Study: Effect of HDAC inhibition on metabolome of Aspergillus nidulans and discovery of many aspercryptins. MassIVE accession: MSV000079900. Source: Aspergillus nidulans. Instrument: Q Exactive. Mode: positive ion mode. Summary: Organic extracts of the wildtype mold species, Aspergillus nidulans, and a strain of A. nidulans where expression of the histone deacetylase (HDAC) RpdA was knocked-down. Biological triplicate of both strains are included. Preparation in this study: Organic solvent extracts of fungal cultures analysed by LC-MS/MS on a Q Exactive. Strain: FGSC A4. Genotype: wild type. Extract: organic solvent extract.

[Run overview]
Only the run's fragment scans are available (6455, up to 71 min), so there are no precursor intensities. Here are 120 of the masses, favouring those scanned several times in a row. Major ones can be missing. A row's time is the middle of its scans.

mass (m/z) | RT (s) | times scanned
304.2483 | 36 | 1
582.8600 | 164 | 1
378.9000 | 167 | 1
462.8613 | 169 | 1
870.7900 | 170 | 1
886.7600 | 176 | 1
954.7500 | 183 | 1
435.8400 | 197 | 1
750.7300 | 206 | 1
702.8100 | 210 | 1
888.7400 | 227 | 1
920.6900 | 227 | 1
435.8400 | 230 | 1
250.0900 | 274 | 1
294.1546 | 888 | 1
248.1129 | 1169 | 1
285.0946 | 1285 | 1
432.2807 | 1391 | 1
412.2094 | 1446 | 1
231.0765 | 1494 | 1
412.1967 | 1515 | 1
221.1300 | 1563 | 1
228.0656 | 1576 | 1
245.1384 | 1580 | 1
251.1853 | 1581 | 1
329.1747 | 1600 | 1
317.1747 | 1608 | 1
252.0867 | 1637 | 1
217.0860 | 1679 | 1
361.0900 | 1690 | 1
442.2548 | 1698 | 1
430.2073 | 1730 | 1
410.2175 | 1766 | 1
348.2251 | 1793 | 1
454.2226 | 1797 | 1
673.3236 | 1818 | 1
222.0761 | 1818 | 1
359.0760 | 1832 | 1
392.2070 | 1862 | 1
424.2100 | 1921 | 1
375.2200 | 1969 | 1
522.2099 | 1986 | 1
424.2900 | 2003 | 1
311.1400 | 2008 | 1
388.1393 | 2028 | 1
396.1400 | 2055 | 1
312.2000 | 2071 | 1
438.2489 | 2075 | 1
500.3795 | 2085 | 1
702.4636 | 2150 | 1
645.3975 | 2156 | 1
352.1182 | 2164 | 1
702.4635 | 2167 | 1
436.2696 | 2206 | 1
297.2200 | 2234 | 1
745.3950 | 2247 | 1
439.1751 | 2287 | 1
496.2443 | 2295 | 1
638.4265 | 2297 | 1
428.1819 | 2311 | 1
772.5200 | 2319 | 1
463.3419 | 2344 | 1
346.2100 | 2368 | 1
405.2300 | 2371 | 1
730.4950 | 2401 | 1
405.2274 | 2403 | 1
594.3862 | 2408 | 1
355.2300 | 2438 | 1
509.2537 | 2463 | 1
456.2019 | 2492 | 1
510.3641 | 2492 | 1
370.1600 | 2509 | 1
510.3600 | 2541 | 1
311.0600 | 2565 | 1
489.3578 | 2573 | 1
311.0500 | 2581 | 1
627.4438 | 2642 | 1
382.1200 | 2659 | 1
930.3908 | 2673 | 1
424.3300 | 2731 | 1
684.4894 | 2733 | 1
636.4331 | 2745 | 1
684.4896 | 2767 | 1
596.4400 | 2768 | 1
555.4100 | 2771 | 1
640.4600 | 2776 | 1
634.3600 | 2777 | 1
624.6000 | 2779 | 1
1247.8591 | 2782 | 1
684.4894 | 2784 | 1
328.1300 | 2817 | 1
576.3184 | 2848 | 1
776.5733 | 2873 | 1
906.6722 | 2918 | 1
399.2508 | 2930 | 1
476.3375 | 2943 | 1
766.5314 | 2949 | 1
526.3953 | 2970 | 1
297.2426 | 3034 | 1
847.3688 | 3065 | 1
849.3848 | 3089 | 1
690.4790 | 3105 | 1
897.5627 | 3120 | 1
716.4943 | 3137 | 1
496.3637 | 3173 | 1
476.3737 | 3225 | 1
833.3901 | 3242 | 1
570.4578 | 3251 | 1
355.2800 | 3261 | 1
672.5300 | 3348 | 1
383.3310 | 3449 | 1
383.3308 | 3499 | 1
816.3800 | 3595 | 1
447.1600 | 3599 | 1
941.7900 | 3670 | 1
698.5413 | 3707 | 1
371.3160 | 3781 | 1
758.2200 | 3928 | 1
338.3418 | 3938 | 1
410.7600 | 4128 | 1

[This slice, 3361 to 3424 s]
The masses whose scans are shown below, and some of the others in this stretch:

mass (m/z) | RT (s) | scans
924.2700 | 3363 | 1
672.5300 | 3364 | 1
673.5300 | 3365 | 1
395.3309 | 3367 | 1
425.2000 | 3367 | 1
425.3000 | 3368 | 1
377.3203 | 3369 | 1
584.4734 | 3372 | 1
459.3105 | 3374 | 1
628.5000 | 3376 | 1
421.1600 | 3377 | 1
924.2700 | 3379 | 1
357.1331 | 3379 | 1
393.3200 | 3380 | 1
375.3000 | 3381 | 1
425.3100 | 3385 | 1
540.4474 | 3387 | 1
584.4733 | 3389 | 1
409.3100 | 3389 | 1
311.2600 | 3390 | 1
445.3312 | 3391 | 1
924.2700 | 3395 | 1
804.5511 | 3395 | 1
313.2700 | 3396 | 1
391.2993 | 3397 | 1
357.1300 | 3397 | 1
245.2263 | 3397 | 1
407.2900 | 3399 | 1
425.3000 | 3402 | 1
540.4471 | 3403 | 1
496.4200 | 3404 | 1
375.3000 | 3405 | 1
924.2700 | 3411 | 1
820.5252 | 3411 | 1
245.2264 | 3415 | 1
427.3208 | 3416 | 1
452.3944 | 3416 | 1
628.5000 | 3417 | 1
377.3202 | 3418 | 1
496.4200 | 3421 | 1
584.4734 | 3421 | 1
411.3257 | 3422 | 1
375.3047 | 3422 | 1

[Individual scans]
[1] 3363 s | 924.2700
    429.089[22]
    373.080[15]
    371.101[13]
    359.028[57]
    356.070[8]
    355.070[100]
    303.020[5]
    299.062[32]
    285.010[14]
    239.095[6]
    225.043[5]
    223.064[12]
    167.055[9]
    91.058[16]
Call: Likely siloxane background ion. (p = 0.95)

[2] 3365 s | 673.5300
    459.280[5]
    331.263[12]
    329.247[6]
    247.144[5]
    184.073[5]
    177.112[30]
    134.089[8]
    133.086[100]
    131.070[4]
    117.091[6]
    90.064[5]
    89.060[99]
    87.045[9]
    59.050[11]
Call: Best ion formula, uncertain: C37H74N2O6P+. This spectrum alone may not be enough to confirm it. (p = 0.65)

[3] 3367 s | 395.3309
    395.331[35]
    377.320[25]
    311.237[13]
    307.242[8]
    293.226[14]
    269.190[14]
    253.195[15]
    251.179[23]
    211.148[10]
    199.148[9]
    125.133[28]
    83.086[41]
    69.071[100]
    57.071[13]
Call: Peaks explained: 377.320 C28H41+, 253.195 C19H25+, 251.179 C19H23+, 125.133 C9H17+, 83.086 C6H11+, 69.071 C5H9+. Ion formula C28H43O+; adduct and structure open. (p = 1.00) Likely class: Steroids and steroid derivatives.

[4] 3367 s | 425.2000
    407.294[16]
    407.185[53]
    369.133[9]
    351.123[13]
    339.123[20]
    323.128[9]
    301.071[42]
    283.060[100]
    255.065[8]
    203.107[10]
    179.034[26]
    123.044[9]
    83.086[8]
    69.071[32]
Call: Small ions: 83.086 C6H11+, 69.071 C5H9+.

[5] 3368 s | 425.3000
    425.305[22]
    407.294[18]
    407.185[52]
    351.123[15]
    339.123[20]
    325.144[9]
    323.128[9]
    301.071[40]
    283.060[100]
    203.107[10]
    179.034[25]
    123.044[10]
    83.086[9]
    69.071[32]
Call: Small ions: 83.086 C6H11+, 69.071 C5H9+.

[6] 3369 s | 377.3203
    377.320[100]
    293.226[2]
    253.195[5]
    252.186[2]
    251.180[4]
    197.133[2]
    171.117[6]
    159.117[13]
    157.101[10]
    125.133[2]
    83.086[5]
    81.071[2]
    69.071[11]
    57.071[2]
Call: Fragments: 253.195 C19H25+, 171.117 C13H15+, 159.117 C12H15+, 157.101 C12H13+, 83.086 C6H11+, 69.071 C5H9+. Ion formula C28H41+; adduct and structure open. (p = 0.99).
Possible structures for C28H44O2 [M+H-2H2O]+ (probability): 6% CC1=C(C=CC2=CCCC3(C)C2CCC3C(C)C=CC(C)C(C)C)CC(O)CC1O | 5% CC(C)C(C)C=CC(C)C1CCC2C3=C(CCC21C)C1(C)CCC(O)CC1(O)C=C3 (in silico) | 89% not listed

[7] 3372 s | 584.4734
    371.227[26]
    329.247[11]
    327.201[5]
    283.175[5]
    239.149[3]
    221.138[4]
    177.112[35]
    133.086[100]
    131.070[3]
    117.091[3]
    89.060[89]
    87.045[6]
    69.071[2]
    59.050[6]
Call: Assigned ions: 371.227 C16H35O9+, 177.112 C8H17O4+, 133.086 C6H13O3+, 89.060 C4H9O2+. Tentatively CCCCCCCCCCCCCCOCCOCCOCCOCCOCCOCCOCCOCCO or a related isomer (C30H62O9, [M+NH4]+). (p = 0.58) Likely class: Organooxygen compounds.

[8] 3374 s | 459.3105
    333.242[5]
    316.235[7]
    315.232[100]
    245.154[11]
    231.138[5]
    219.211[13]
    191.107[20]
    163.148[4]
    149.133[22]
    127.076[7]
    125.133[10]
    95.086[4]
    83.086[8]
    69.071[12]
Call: Fragments: 315.232 C21H31O2+, 149.133 C11H17+. Ion formula C28H43O5+; adduct and structure open. (p = 0.98)

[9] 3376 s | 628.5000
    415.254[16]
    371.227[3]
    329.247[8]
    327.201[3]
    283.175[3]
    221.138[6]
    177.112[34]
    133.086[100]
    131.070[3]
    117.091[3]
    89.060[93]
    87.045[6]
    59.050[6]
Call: Assigned product ions: 133.086 C6H13O3+, 89.060 C4H9O2+. C32H70NO10+; most likely C32H66O10 as [M+NH4]+. No structure assigned. (p = 0.93)

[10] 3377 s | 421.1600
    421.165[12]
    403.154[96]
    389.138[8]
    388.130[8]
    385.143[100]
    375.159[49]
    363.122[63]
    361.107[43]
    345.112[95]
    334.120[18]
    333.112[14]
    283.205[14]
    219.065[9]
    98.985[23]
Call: Unassigned.

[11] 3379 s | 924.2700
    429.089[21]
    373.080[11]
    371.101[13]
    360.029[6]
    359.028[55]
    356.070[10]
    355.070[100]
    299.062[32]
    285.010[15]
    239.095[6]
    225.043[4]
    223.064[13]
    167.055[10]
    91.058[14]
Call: Likely siloxane background ion. (p = 0.95)

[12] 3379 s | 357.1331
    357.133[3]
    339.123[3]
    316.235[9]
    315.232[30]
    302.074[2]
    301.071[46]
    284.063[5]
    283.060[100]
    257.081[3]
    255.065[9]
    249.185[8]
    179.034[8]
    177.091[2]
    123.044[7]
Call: Precursor loses C4H8 to 301.071. Fragments: 301.071 C16H13O6+, 283.060 C16H11O5+, 255.065 C15H11O4+. C20H21O6+; most likely C20H20O6 as [M+H]+. No structure assigned. (p = 0.83)

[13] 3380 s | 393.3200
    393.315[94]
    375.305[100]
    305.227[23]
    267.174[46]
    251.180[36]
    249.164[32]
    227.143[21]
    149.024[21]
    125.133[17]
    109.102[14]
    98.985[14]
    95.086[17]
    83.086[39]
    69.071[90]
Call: Small ions: 125.133 C9H17+, 109.102 C8H13+, 95.086 C7H11+, 83.086 C6H11+, 69.071 C5H9+.

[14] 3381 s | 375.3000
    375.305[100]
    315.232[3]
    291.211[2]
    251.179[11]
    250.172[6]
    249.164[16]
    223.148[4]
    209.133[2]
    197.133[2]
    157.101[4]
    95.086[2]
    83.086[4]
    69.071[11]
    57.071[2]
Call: Small ions: 157.101 C12H13+, 95.086 C7H11+, 83.086 C6H11+, 69.071 C5H9+, 57.071 C4H9+. Candidate ion formulas, none certain: C23H39N2O2+, score 0.09.

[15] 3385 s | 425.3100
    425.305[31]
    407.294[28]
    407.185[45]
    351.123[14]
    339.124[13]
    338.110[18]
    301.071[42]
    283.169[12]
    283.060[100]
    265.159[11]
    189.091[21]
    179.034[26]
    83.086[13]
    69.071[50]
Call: Best ion formula, uncertain: C21H45O8+. This spectrum alone may not be enough to confirm it. Much of the strong signal is not assigned to this ion.

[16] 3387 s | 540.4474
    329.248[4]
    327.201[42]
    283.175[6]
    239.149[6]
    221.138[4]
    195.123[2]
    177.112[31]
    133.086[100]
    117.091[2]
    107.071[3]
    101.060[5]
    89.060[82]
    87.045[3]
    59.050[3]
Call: Tentatively CCCCCCCCCCCCCCOCCOCCOCCOCCOCCOCCOCCO or a related isomer (C28H58O8, [M+NH4]+). (p = 0.60)

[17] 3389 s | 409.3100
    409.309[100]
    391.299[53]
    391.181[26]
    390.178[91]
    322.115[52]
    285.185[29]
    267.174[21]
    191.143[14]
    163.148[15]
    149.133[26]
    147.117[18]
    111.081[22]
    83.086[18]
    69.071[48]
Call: Precursor loses H2O to 391.299. Peaks explained: 391.299 C28H39O+, 285.185 C19H25O2+, 149.133 C11H17+, 69.071 C5H9+. Ion formula C28H41O2+; adduct and structure open. (p = 1.00)

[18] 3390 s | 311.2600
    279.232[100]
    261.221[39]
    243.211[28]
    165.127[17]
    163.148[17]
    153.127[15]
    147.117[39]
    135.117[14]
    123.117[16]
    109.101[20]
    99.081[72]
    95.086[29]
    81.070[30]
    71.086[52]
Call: Assigned product ions: 279.232 C18H31O2+, 147.117 C11H15+, 99.081 C6H11O+, 71.086 C5H11+. Tentatively the lipid FA 18:2;O methyl ester (C19H34O3, [M+H]+). (p = 0.63)

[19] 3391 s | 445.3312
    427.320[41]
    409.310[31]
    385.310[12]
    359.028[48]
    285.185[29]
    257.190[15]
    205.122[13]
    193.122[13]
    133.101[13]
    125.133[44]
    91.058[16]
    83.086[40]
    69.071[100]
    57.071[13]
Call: Precursor loses H2O to 427.320, 2 H2O to 409.310, C2H4O2 to 385.310. Fragments: 427.320 C28H43O3+, 125.133 C9H17+, 69.071 C5H9+. C28H45O4+; most likely C28H44O4 as [M+H]+. No structure assigned. (p = 0.80)

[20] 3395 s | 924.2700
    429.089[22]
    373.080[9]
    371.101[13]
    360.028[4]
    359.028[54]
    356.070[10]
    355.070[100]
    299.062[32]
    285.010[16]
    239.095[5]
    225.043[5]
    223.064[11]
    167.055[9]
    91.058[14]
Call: Likely siloxane background ion. (p = 0.95)

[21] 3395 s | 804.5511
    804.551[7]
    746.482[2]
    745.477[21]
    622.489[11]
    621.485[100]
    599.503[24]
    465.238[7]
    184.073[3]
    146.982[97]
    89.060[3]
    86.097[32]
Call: Peaks explained: 745.477 C41H71NaO8P+, 146.982 C2H5NaO4P+, 86.097 C5H12N+. C44H80NNaO8P+; most likely C44H80NO8P as [M+Na]+. No structure assigned. (p = 0.93)

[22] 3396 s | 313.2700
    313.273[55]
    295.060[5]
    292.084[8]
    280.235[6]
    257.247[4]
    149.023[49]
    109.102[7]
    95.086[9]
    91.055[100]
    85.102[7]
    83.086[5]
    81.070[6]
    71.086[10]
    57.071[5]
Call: Small ions: 109.102 C8H13+, 95.086 C7H11+, 91.055 C7H7+, 85.102 C6H13+, 71.086 C5H11+. Commonly read as 91.055 (benzyl or tropylium), though other structures fit.

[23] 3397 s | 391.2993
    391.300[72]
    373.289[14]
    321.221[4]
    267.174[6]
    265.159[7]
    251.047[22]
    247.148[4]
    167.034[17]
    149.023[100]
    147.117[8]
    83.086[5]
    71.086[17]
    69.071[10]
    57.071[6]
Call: Precursor loses H2O to 373.289. Best ion formula, uncertain: C28H39O+. Another ion of the same compound would help confirm this. Much of the strong signal is not assigned to this ion.

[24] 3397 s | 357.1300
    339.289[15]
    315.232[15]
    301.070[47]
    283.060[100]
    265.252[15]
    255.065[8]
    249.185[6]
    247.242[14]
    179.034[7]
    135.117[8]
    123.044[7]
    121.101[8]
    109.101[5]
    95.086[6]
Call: Small ions: 135.117 C10H15+, 121.101 C9H13+, 95.086 C7H11+. Candidate ion formulas, none certain: C13H26O9P+, score 0.39.

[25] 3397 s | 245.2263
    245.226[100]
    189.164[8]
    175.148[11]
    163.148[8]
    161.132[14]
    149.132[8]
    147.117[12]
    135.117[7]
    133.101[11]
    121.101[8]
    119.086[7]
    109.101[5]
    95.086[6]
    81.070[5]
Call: Assigned product ions: 175.148 C13H19+, 161.132 C12H17+, 147.117 C11H15+, 133.101 C10H13+. Ion formula C18H29+; adduct and structure open. (p = 1.00)

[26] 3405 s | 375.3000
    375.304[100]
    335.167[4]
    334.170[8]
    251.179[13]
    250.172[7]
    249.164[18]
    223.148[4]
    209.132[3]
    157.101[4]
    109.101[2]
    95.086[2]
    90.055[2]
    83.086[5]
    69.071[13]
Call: Small ions: 157.101 C12H13+, 95.086 C7H11+, 90.055 C3H8NO2+, 83.086 C6H11+, 69.071 C5H9+. Candidate ion formulas, none certain: C23H39N2O2+, score 0.13.

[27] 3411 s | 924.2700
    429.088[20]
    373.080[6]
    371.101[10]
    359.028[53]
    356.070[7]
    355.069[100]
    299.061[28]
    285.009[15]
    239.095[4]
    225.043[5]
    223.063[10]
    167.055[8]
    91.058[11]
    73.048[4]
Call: Likely siloxane background ion. (p = 0.95)

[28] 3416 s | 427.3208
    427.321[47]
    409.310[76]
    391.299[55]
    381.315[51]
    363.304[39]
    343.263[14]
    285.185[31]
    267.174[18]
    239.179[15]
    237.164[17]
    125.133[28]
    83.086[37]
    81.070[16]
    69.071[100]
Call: Assigned product ions: 409.310 C28H41O2+, 69.071 C5H9+. Ion formula C28H43O3+; adduct and structure open. (p = 1.00) Likely class: Steroids and steroid derivatives.

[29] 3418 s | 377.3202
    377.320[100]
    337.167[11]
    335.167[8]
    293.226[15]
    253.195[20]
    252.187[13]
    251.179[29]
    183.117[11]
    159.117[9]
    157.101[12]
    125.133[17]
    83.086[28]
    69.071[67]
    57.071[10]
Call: Fragments: 293.226 C22H29+, 253.195 C19H25+, 251.179 C19H23+, 125.133 C9H17+, 83.086 C6H11+, 69.071 C5H9+. Ion formula C28H41+; adduct and structure open. (p = 1.00)

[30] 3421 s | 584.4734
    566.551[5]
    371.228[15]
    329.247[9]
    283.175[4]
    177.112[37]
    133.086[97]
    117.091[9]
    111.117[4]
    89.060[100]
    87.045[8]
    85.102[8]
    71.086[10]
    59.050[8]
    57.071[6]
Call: Assigned ions: 177.112 C8H17O4+, 133.086 C6H13O3+, 89.060 C4H9O2+. Tentatively CCCCCCCCCCCCCCOCCOCCOCCOCCOCCOCCOCCOCCO or a related isomer (C30H62O9, [M+NH4]+). (p = 0.63)

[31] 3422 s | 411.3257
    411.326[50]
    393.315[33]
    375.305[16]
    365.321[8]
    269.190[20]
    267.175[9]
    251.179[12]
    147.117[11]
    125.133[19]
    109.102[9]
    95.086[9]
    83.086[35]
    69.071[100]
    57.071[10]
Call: Assigned ions: 393.315 C28H41O+, 269.190 C19H25O+, 83.086 C6H11+, 69.071 C5H9+. Ion formula C28H43O2+; adduct and structure open. (p = 0.99)

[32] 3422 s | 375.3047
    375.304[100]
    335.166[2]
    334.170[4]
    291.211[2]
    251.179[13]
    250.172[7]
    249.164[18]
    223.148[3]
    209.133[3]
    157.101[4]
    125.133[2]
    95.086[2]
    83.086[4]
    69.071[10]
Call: Peaks explained: 251.179 C19H23+, 249.164 C19H21+, 83.086 C6H11+, 69.071 C5H9+. Ion formula C28H39+; adduct and structure open. (p = 1.00)

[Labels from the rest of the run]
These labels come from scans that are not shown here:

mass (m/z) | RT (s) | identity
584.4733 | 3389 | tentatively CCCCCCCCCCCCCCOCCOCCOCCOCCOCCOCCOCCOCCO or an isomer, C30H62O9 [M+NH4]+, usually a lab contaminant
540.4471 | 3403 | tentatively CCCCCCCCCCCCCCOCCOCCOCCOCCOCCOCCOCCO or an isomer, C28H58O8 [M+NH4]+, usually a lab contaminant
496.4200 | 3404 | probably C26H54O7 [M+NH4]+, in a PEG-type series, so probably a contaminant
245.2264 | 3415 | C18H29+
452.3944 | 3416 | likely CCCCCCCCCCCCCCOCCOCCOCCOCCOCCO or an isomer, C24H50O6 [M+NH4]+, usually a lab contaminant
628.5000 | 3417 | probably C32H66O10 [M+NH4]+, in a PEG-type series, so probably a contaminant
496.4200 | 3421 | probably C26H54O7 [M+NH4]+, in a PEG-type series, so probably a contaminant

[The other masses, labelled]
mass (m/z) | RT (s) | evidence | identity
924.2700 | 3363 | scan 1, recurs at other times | probably a siloxane background ion (perhaps background, or a peak's tail)
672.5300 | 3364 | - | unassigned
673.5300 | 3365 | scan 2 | tentatively C37H74N2O6P+
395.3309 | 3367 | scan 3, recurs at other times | C28H43O+ (perhaps background, or a peak's tail)
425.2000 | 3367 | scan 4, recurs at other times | unassigned (perhaps background, or a peak's tail)
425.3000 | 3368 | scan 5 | unassigned
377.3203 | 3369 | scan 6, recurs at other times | C28H41+ (perhaps background, or a peak's tail)
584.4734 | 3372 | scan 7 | tentatively CCCCCCCCCCCCCCOCCOCCOCCOCCOCCOCCOCCOCCO or an isomer, C30H62O9 [M+NH4]+, usually a lab contaminant
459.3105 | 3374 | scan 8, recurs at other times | C28H43O5+ (perhaps background, or a peak's tail)
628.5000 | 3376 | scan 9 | probably C32H66O10 [M+NH4]+
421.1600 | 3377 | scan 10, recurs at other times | unassigned (perhaps background, or a peak's tail)
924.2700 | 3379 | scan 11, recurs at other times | probably a siloxane background ion (perhaps background, or a peak's tail)
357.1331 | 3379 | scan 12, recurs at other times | probably C20H20O6 [M+H]+ (perhaps background, or a peak's tail)
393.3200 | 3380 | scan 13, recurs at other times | unassigned (perhaps background, or a peak's tail)
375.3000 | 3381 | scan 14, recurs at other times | unassigned (perhaps background, or a peak's tail)
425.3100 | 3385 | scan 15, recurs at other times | tentatively C21H45O8+ (the spectrum may be mixed) (perhaps background, or a peak's tail)
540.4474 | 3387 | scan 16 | tentatively CCCCCCCCCCCCCCOCCOCCOCCOCCOCCOCCOCCO or an isomer, C28H58O8 [M+NH4]+, usually a lab contaminant
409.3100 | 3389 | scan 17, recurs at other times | C28H41O2+ (perhaps background, or a peak's tail)
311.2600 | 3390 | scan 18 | tentatively FA 18:2;O methyl ester, C19H34O3 [M+H]+
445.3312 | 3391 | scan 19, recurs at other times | probably C28H44O4 [M+H]+ (perhaps background, or a peak's tail)
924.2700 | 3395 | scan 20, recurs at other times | probably a siloxane background ion (perhaps background, or a peak's tail)
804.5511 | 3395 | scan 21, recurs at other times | probably C44H80NO8P [M+Na]+ (perhaps background, or a peak's tail)
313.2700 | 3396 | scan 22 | unassigned
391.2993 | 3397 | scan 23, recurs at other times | tentatively C28H39O+ (the spectrum may be mixed) (perhaps background, or a peak's tail)
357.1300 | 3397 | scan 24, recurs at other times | unassigned (perhaps background, or a peak's tail)
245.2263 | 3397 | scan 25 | C18H29+
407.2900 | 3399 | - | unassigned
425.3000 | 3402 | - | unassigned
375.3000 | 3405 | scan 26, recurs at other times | unassigned (perhaps background, or a peak's tail)
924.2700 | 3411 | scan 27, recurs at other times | probably a siloxane background ion (perhaps background, or a peak's tail)
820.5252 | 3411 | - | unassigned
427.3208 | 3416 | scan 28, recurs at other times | C28H43O3+ (perhaps background, or a peak's tail)
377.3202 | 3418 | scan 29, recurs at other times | C28H41+ (perhaps background, or a peak's tail)
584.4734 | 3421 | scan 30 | tentatively CCCCCCCCCCCCCCOCCOCCOCCOCCOCCOCCOCCOCCO or an isomer, C30H62O9 [M+NH4]+, usually a lab contaminant
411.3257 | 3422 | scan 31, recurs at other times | C28H43O2+ (perhaps background, or a peak's tail)
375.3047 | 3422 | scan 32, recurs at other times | C28H39+ (perhaps background, or a peak's tail)